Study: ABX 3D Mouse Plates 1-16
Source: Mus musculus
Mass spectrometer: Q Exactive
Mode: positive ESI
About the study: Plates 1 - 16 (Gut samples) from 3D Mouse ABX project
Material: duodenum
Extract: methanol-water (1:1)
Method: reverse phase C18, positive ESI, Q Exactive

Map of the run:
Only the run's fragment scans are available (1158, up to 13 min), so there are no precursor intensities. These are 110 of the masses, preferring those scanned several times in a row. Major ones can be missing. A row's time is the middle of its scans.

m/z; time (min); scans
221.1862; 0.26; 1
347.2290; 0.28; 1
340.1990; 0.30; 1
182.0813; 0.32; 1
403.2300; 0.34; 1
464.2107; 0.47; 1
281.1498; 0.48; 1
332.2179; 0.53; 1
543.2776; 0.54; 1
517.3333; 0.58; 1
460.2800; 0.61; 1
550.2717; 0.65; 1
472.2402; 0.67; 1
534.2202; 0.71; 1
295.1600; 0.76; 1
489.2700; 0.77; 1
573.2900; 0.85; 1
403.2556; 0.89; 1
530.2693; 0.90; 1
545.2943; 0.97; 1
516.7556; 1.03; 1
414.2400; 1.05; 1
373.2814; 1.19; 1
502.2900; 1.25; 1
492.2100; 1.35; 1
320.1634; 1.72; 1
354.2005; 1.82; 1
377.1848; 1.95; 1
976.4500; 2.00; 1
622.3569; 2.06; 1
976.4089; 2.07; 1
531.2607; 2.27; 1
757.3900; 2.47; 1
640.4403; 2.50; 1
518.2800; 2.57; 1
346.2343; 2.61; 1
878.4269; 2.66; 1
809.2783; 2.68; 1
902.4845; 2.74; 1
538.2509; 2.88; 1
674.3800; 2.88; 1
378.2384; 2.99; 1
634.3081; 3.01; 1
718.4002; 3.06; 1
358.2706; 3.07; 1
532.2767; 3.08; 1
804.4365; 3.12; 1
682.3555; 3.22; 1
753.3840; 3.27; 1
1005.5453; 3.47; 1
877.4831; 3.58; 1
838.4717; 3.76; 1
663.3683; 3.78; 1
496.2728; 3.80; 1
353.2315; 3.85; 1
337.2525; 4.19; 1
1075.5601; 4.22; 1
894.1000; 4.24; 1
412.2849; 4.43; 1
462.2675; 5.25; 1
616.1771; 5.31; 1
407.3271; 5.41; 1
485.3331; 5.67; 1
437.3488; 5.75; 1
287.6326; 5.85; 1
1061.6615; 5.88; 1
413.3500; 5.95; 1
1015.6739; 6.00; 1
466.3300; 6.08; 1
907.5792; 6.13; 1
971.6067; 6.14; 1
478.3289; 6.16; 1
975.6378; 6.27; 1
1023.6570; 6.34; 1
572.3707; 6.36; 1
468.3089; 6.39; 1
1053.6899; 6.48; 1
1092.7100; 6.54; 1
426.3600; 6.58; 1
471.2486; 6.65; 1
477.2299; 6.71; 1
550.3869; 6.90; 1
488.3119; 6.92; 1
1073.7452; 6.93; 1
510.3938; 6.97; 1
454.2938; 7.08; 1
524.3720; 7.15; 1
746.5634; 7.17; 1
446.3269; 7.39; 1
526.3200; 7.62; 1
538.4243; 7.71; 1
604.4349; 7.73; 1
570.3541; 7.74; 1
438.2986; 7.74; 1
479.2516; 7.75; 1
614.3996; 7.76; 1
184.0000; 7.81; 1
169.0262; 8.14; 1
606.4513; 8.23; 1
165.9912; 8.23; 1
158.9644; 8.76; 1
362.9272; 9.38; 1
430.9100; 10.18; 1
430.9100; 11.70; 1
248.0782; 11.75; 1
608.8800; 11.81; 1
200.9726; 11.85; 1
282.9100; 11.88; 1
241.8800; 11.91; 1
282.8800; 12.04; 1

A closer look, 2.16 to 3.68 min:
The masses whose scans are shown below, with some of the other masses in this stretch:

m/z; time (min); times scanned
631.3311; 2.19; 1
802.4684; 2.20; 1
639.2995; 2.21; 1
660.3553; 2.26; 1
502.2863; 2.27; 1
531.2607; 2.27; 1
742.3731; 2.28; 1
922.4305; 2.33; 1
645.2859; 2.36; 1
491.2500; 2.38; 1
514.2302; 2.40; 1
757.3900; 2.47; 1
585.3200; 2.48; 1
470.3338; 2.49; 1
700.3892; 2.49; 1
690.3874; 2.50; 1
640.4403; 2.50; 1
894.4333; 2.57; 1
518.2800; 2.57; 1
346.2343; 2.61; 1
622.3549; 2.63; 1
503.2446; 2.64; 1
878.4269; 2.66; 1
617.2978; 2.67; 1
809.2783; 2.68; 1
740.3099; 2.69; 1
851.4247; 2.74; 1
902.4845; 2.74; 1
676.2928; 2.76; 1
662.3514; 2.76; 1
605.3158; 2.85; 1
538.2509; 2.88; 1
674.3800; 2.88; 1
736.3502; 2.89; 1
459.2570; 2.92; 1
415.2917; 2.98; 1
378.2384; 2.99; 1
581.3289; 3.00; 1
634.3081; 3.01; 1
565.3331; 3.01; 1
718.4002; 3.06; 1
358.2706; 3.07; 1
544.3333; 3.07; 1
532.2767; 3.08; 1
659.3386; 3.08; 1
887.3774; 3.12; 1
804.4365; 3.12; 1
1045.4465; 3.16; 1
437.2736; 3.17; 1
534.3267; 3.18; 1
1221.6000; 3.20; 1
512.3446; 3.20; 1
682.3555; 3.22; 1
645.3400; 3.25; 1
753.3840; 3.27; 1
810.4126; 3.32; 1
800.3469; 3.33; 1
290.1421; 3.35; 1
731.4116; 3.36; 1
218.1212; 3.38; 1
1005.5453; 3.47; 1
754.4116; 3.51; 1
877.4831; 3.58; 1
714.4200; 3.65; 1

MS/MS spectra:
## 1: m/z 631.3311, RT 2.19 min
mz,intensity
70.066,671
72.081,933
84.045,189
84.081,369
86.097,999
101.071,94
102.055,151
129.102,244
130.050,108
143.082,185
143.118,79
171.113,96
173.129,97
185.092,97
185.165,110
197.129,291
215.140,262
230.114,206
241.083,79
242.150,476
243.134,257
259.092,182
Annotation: C27H47N6O11+; most likely C27H46N6O11 as [M+H]+. No structure assigned. This scan alone may not settle the call. Confidence 0.80.
Peaks: 70.066 C4H8N+; 72.081 C4H10N+; 84.045 C4H6NO+; 84.081 C5H10N+; 86.097 C5H12N+; 101.071 C4H9N2O+; 102.055 C4H8NO2+; 130.050 C5H8NO3+; 143.082 C6H11N2O2+; 143.118 C7H15N2O+; 171.113 C8H15N2O2+; 173.129 C8H17N2O2+; 185.092 C8H13N2O3+; 185.165 C10H21N2O+; 197.129 C10H17N2O2+; 215.140 C10H19N2O3+; 230.114 C9H16N3O4+; 242.150 C11H20N3O3+; 243.134 C11H19N2O4+; 259.092 C10H15N2O6+

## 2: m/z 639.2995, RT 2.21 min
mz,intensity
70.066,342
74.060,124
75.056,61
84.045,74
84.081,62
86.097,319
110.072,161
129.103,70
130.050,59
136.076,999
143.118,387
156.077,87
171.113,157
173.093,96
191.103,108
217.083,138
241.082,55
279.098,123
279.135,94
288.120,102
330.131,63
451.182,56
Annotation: Best ion formula, uncertain: C28H43N6O11+. Confidence 0.53.
Peaks: 70.066 C4H8N+; 74.060 C3H8NO+; 75.056 C2H7N2O+; 84.045 C4H6NO+; 84.081 C5H10N+; 86.097 C5H12N+; 110.072 C5H8N3+; 130.050 C5H8NO3+; 136.076 C8H10NO+; 143.118 C7H15N2O+; 156.077 C6H10N3O2+; 171.113 C8H15N2O2+; 173.093 C7H13N2O3+; 191.103 C7H15N2O4+; 217.083 C8H13N2O5+; 241.082 C10H13N2O5+; 288.120 C11H18N3O6+; 330.131 C13H20N3O7+; 451.182 C20H27N4O8+

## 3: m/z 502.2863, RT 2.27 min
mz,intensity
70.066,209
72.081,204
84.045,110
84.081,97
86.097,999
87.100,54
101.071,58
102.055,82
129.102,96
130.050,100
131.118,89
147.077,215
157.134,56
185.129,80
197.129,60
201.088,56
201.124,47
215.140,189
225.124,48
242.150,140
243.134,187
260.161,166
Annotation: Best ion formula, uncertain: C22H40N5O8+. Confidence 0.68.
Peaks: 70.066 C4H8N+; 72.081 C4H10N+; 84.045 C4H6NO+; 84.081 C5H10N+; 86.097 C5H12N+; 101.071 C4H9N2O+; 102.055 C4H8NO2+; 130.050 C5H8NO3+; 131.118 C6H15N2O+; 147.077 C5H11N2O3+; 157.134 C8H17N2O+; 185.129 C9H17N2O2+; 197.129 C10H17N2O2+; 201.088 C8H13N2O4+; 201.124 C9H17N2O3+; 215.140 C10H19N2O3+; 225.124 C11H17N2O3+; 242.150 C11H20N3O3+; 243.134 C11H19N2O4+; 260.161 C11H22N3O4+

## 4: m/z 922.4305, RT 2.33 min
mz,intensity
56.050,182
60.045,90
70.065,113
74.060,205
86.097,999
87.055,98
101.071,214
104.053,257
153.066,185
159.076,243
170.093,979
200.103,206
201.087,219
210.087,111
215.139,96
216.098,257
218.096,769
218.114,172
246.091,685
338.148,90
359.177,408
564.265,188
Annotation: By mass alone: 170.093 C7H12N3O2+, 159.076 C6H11N2O3+, 153.066 C7H9N2O2+, 101.071 C4H9N2O+, 87.055 C3H7N2O+, 86.097 C5H12N+, 74.060 C3H8NO+, 70.065 C4H8N+, 60.045 C2H6NO+, 56.050 C3H6N+. Possible markers: 86.097 (leucine or isoleucine immonium).

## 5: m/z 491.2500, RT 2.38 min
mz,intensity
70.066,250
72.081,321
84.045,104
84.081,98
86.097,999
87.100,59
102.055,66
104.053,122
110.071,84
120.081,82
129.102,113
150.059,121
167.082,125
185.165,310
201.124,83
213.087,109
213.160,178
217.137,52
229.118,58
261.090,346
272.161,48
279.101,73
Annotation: Best ion formula, uncertain: C24H35N4O7+. Another ion of the same compound would help confirm this. Confidence 0.85.
Peaks: 70.066 C4H8N+; 72.081 C4H10N+; 84.045 C4H6NO+; 84.081 C5H10N+; 86.097 C5H12N+; 102.055 C4H8NO2+; 110.071 C5H8N3+; 120.081 C8H10N+; 167.082 C8H11N2O2+; 185.165 C10H21N2O+; 201.124 C9H17N2O3+; 213.087 C9H13N2O4+; 213.160 C11H21N2O2+; 229.118 C10H17N2O4+; 272.161 C12H22N3O4+

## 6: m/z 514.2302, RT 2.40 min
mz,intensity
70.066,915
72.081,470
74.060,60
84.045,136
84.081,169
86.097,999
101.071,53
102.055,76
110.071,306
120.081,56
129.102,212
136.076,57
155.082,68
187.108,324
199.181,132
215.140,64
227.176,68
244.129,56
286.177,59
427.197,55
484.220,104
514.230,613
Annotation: Neutral losses: CH2O to 484.220. By mass alone: 155.082 C7H11N2O2+, 136.076 C8H10NO+, 120.081 C8H10N+, 110.071 C5H8N3+, 102.055 C4H8NO2+, 101.071 C4H9N2O+, 86.097 C5H12N+, 84.081 C5H10N+, 84.045 C4H6NO+, 74.060 C3H8NO+, 72.081 C4H10N+, 70.066 C4H8N+. Possible markers: 110.071 (histidine immonium), 86.097 (leucine or isoleucine immonium), 84.081 (lysine or pipecolate immonium). Tentative formulas, best first: C25H32N5O7+ 0.14.

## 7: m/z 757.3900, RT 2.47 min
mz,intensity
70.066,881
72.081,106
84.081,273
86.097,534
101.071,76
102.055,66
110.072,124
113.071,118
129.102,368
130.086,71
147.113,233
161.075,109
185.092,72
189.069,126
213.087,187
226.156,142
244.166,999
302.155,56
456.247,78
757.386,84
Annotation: By mass alone: 147.113 C6H15N2O2+, 130.086 C6H12NO2+, 113.071 C5H9N2O+, 110.072 C5H8N3+, 102.055 C4H8NO2+, 101.071 C4H9N2O+, 86.097 C5H12N+, 84.081 C5H10N+, 72.081 C4H10N+, 70.066 C4H8N+. Possible markers: 86.097 (leucine or isoleucine immonium), 84.081 (lysine or pipecolate immonium), 70.066 (proline immonium).

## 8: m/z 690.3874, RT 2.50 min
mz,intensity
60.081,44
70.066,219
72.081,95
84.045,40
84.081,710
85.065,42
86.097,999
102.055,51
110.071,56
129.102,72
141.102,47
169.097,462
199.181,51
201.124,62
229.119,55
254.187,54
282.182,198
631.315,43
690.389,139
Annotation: By mass alone: 169.097 C8H13N2O2+, 110.071 C5H8N3+, 102.055 C4H8NO2+, 86.097 C5H12N+, 84.081 C5H10N+, 72.081 C4H10N+, 70.066 C4H8N+. Possible markers: 86.097 (leucine or isoleucine immonium), 84.081 (lysine or pipecolate immonium), 70.066 (proline immonium).

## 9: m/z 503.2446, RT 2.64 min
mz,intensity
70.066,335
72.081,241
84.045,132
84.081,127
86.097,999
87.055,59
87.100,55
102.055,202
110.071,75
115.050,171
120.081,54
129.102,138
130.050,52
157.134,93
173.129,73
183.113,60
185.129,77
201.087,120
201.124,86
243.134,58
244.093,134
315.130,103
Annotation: Best ion formula, uncertain: C20H35N6O9+. Confidence 0.69.
Peaks: 70.066 C4H8N+; 72.081 C4H10N+; 84.045 C4H6NO+; 84.081 C5H10N+; 86.097 C5H12N+; 87.055 C3H7N2O+; 102.055 C4H8NO2+; 110.071 C5H8N3+; 115.050 C4H7N2O2+; 120.081 C8H10N+; 130.050 C5H8NO3+; 157.134 C8H17N2O+; 173.129 C8H17N2O2+; 183.113 C9H15N2O2+; 185.129 C9H17N2O2+; 201.087 C8H13N2O4+; 201.124 C9H17N2O3+; 243.134 C11H19N2O4+; 244.093 C9H14N3O5+; 315.130 C12H19N4O6+

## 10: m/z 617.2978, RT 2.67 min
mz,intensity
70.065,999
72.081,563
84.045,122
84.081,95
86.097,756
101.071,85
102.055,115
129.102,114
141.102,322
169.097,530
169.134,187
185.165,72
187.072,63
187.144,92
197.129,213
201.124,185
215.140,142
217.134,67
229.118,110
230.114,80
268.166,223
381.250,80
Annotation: By mass alone: 169.134 C9H17N2O+, 169.097 C8H13N2O2+, 141.102 C7H13N2O+, 102.055 C4H8NO2+, 101.071 C4H9N2O+, 86.097 C5H12N+, 84.081 C5H10N+, 84.045 C4H6NO+, 72.081 C4H10N+, 70.065 C4H8N+. Possible markers: 86.097 (leucine or isoleucine immonium), 70.065 (proline immonium).

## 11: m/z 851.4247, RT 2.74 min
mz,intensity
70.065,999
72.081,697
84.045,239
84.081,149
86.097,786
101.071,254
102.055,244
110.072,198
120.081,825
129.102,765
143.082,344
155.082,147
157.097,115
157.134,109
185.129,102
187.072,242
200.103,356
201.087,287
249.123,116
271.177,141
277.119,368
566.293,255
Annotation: By mass alone: 157.134 C8H17N2O+, 155.082 C7H11N2O2+, 143.082 C6H11N2O2+, 120.081 C8H10N+, 102.055 C4H8NO2+, 101.071 C4H9N2O+, 86.097 C5H12N+, 84.081 C5H10N+, 84.045 C4H6NO+, 72.081 C4H10N+, 70.065 C4H8N+. Possible markers: 120.081 (phenylalanine immonium), 86.097 (leucine or isoleucine immonium), 84.045 (glutamate or glutamine fragment).

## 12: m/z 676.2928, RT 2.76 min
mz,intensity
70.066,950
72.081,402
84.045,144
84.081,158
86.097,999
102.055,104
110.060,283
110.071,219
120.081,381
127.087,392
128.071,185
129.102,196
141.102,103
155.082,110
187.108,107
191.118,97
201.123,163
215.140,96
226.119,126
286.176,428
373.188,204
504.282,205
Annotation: By mass alone: 155.082 C7H11N2O2+, 141.102 C7H13N2O+, 128.071 C6H10NO2+, 127.087 C6H11N2O+, 120.081 C8H10N+, 110.071 C5H8N3+, 110.060 C6H8NO+, 102.055 C4H8NO2+, 86.097 C5H12N+, 84.081 C5H10N+, 84.045 C4H6NO+, 72.081 C4H10N+, 70.066 C4H8N+. Possible markers: 120.081 (phenylalanine immonium), 110.071 (histidine immonium), 86.097 (leucine or isoleucine immonium). Tentative formulas, best first: C29H46N3O15+ 0.11.

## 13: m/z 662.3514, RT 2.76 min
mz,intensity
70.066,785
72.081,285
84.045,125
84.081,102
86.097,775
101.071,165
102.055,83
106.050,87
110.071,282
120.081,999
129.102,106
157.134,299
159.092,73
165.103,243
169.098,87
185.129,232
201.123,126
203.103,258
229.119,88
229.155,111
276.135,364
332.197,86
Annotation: C31H48N7O9+; most likely C31H47N7O9 as [M+H]+. No structure assigned. This scan alone may not settle the call. Confidence 0.80.
Peaks: 70.066 C4H8N+; 72.081 C4H10N+; 84.045 C4H6NO+; 84.081 C5H10N+; 86.097 C5H12N+; 101.071 C4H9N2O+; 102.055 C4H8NO2+; 106.050 C3H8NO3+; 110.071 C5H8N3+; 120.081 C8H10N+; 157.134 C8H17N2O+; 159.092 C10H11N2+; 165.103 C9H13N2O+; 169.098 C8H13N2O2+; 185.129 C9H17N2O2+; 201.123 C9H17N2O3+; 203.103 C8H15N2O4+; 229.155 C11H21N2O3+; 276.135 C14H18N3O3+; 332.197 C18H26N3O3+
Chance of each structure for C31H47N7O9 [M+H]+: 13% CC(C)C(NC(=O)C(N)CCC(N)=O)C(=O)NCC(=O)NC(C(=O)N1CCCC1C(=O)NC(Cc1ccc(O)cc1)C(=O)O)C(C)C (in silico); 87% none of these

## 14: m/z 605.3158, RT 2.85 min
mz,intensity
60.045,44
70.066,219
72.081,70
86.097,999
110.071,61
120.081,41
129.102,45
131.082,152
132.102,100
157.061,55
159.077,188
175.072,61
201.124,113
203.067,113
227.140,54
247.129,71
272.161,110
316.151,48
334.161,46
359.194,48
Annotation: C25H45N6O11+; most likely C25H44N6O11 as [M+H]+. No structure assigned. Confidence 0.80.
Peaks: 60.045 C2H6NO+; 70.066 C4H8N+; 72.081 C4H10N+; 86.097 C5H12N+; 110.071 C5H8N3+; 120.081 C8H10N+; 131.082 C5H11N2O2+; 132.102 C6H14NO2+; 157.061 C6H9N2O3+; 159.077 C6H11N2O3+; 175.072 C6H11N2O4+; 201.124 C9H17N2O3+; 203.067 C7H11N2O5+; 227.140 C11H19N2O3+; 247.129 C10H19N2O5+; 272.161 C12H22N3O4+; 316.151 C13H22N3O6+; 334.161 C13H24N3O7+

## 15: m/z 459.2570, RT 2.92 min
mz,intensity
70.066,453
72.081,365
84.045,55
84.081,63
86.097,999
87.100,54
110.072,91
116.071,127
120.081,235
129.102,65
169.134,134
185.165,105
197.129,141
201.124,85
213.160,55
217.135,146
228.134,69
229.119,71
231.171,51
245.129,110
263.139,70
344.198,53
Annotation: By mass alone: 169.134 C9H17N2O+, 120.081 C8H10N+, 116.071 C5H10NO2+, 110.072 C5H8N3+, 86.097 C5H12N+, 84.081 C5H10N+, 84.045 C4H6NO+, 72.081 C4H10N+, 70.066 C4H8N+. Possible markers: 120.081 (phenylalanine immonium), 86.097 (leucine or isoleucine immonium), 70.066 (proline immonium). Tentative formulas, best first: C19H35N6O7+ 0.14.

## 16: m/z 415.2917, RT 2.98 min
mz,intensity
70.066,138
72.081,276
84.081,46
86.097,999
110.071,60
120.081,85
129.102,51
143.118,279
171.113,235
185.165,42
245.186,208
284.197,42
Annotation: Tentatively CC(C)CC(NC(=O)C(CC(C)C)NC(=O)C(NC(=O)C(C)N)C(C)C)C(=O)O or a related isomer (C20H38N4O5, [M+H]+). Confidence 0.51. Likely class: Polypeptides.
Peaks: 70.066 C4H8N+; 72.081 C4H10N+; 84.081 C5H10N+; 86.097 C5H12N+; 110.071 C5H8N3+; 120.081 C8H10N+; 143.118 C7H15N2O+; 171.113 C8H15N2O2+; 185.165 C10H21N2O+; 245.186 C12H25N2O3+; 284.197 C14H26N3O3+

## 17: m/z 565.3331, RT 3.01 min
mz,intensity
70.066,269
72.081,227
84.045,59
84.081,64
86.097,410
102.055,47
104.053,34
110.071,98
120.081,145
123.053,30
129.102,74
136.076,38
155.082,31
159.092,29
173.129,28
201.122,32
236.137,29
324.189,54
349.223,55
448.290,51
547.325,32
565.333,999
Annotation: Best ion formula, uncertain: C25H46N6NaO7+. Another ion of the same compound would help confirm this. Confidence 0.68.
Peaks: 70.066 C4H8N+; 72.081 C4H10N+; 84.045 C4H6NO+; 84.081 C5H10N+; 86.097 C5H12N+; 102.055 C4H8NO2+; 110.071 C5H8N3+; 120.081 C8H10N+; 123.053 C4H8N2NaO+; 136.076 C8H10NO+; 155.082 C7H11N2O2+; 159.092 C10H11N2+; 173.129 C8H17N2O2+; 236.137 C10H19N3NaO2+; 448.290 C21H39N5NaO4+; 547.325 C25H44N6NaO6+; 565.333 C25H46N6NaO7+ precursor

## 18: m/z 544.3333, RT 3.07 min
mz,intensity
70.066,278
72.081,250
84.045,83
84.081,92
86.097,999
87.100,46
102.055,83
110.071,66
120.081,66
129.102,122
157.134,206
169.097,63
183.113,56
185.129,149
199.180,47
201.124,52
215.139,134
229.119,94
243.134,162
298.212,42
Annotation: Best ion formula, uncertain: C25H46N5O8+. Confidence 0.69.
Peaks: 70.066 C4H8N+; 72.081 C4H10N+; 84.045 C4H6NO+; 84.081 C5H10N+; 86.097 C5H12N+; 102.055 C4H8NO2+; 110.071 C5H8N3+; 120.081 C8H10N+; 157.134 C8H17N2O+; 169.097 C8H13N2O2+; 183.113 C9H15N2O2+; 185.129 C9H17N2O2+; 199.180 C11H23N2O+; 201.124 C9H17N2O3+; 215.139 C10H19N2O3+; 229.119 C10H17N2O4+; 243.134 C11H19N2O4+; 298.212 C15H28N3O3+

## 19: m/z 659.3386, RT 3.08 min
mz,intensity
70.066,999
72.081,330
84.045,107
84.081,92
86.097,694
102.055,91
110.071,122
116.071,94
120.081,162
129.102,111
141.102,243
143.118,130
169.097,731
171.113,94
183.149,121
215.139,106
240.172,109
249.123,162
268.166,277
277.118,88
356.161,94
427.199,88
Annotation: C32H47N6O9+; most likely C32H46N6O9 as [M+H]+. No structure assigned. This scan alone may not settle the call. Confidence 0.80.
Peaks: 70.066 C4H8N+; 72.081 C4H10N+; 84.045 C4H6NO+; 84.081 C5H10N+; 86.097 C5H12N+; 102.055 C4H8NO2+; 110.071 C5H8N3+; 116.071 C5H10NO2+; 120.081 C8H10N+; 141.102 C7H13N2O+; 143.118 C7H15N2O+; 169.097 C8H13N2O2+; 171.113 C8H15N2O2+; 183.149 C10H19N2O+; 215.139 C10H19N2O3+; 240.172 C12H22N3O2+; 249.123 C13H17N2O3+; 268.166 C13H22N3O3+; 277.118 C14H17N2O4+; 356.161 C19H22N3O4+; 427.199 C22H27N4O5+

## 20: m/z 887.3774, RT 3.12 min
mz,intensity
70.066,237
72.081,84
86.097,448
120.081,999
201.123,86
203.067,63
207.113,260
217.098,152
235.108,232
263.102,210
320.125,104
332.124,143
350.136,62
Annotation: Best ion formula, uncertain: C40H55N8O15+. Confidence 0.89.
Peaks: 70.066 C4H8N+; 72.081 C4H10N+; 86.097 C5H12N+; 120.081 C8H10N+; 201.123 C9H17N2O3+; 203.067 C7H11N2O5+; 207.113 C11H15N2O2+; 217.098 C12H13N2O2+; 235.108 C12H15N2O3+; 263.102 C13H15N2O4+; 332.124 C16H18N3O5+

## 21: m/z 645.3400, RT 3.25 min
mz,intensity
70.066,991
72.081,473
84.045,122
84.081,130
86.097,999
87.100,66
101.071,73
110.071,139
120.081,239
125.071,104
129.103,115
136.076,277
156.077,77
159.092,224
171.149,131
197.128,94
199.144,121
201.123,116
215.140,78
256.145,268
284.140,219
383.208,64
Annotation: By mass alone: 159.092 C10H11N2+, 136.076 C8H10NO+, 125.071 C6H9N2O+, 120.081 C8H10N+, 110.071 C5H8N3+, 101.071 C4H9N2O+, 86.097 C5H12N+, 84.081 C5H10N+, 84.045 C4H6NO+, 72.081 C4H10N+, 70.066 C4H8N+. Possible markers: 159.092 (tryptophan immonium), 136.076 (tyrosine immonium), 120.081 (phenylalanine immonium).

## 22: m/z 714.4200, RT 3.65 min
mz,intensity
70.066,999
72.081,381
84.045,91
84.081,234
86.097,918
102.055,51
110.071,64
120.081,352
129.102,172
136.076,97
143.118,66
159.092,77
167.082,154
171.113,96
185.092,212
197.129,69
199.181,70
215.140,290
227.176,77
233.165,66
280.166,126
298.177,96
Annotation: Best ion formula, uncertain: C36H56N7O8+. Another ion of the same compound would help confirm this. Confidence 0.70.
Peaks: 70.066 C4H8N+; 72.081 C4H10N+; 84.045 C4H6NO+; 84.081 C5H10N+; 86.097 C5H12N+; 102.055 C4H8NO2+; 110.071 C5H8N3+; 120.081 C8H10N+; 136.076 C8H10NO+; 143.118 C7H15N2O+; 159.092 C10H11N2+; 167.082 C8H11N2O2+; 171.113 C8H15N2O2+; 185.092 C8H13N2O3+; 197.129 C10H17N2O2+; 199.181 C11H23N2O+; 215.140 C10H19N2O3+; 227.176 C12H23N2O2+; 233.165 C14H21N2O+; 280.166 C14H22N3O3+

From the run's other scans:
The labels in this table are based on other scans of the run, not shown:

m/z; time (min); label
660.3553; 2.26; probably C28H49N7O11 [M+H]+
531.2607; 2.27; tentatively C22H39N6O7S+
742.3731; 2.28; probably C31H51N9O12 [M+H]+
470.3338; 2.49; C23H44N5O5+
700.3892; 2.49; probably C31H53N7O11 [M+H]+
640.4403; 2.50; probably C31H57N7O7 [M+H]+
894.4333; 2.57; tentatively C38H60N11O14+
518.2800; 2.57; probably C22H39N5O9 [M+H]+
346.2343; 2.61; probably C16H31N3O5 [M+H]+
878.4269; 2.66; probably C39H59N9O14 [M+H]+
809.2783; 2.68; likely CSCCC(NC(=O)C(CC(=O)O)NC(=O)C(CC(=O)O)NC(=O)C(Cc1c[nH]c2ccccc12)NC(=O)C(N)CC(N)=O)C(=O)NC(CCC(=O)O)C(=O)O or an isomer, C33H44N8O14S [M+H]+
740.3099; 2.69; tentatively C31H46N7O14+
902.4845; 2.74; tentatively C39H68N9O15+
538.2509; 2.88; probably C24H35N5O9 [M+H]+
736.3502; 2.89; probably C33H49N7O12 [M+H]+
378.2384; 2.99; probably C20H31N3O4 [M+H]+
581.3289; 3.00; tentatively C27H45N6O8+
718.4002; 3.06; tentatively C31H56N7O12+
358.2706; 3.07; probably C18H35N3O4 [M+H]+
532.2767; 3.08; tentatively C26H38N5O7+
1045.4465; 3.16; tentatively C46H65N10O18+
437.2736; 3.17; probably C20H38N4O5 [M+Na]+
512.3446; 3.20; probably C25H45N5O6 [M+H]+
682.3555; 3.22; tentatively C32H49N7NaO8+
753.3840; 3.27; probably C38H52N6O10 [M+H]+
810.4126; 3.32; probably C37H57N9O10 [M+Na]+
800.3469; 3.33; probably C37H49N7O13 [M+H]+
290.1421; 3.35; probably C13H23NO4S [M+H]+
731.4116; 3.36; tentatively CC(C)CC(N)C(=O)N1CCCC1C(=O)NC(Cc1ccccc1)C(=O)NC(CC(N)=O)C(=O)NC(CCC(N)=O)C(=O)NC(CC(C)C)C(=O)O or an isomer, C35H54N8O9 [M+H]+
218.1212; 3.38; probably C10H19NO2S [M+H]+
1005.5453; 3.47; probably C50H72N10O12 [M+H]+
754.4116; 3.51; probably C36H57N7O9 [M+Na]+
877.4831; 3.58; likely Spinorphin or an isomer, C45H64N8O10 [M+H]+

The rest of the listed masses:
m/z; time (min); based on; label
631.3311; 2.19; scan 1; probably C27H46N6O11 [M+H]+
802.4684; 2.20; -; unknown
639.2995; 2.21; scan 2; tentatively C28H43N6O11+
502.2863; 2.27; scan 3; tentatively C22H40N5O8+
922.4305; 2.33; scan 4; unknown
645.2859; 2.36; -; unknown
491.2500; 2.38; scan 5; tentatively C24H35N4O7+
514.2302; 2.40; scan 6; unknown
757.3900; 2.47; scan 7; unknown
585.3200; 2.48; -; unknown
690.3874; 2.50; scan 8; unknown
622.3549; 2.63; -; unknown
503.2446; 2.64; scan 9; tentatively C20H35N6O9+
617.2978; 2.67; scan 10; unknown
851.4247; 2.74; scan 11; unknown
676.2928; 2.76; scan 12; unknown
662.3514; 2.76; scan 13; probably C31H47N7O9 [M+H]+
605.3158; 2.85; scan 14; probably C25H44N6O11 [M+H]+
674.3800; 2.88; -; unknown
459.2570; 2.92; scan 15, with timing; probably [M+2Na-H]+ of the molecule that gives 415.2917 (C20H38N4O5)
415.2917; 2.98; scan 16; tentatively CC(C)CC(NC(=O)C(CC(C)C)NC(=O)C(NC(=O)C(C)N)C(C)C)C(=O)O or an isomer, C20H38N4O5 [M+H]+
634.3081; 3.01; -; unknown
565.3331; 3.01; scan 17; tentatively C25H46N6NaO7+
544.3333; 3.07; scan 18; tentatively C25H46N5O8+
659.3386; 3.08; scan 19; probably C32H46N6O9 [M+H]+
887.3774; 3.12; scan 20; tentatively C40H55N8O15+
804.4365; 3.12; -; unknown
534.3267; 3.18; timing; probably [M+Na]+ of the molecule that gives 512.3446 (C25H45N5O6)
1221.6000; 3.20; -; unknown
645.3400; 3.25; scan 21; unknown
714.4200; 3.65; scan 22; tentatively C36H56N7O8+

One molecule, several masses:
- At 2.98 min, 2 masses probably come from one molecule, tentatively CC(C)CC(NC(=O)C(CC(C)C)NC(=O)C(NC(=O)C(C)N)C(C)C)C(=O)O or an isomer (C20H38N4O5): 415.2917 [M+H]+ and 459.2570 [M+2Na-H]+.
- At 3.20 min, 2 masses probably come from one molecule, C25H45N5O6: 512.3446 [M+H]+ and 534.3267 [M+Na]+.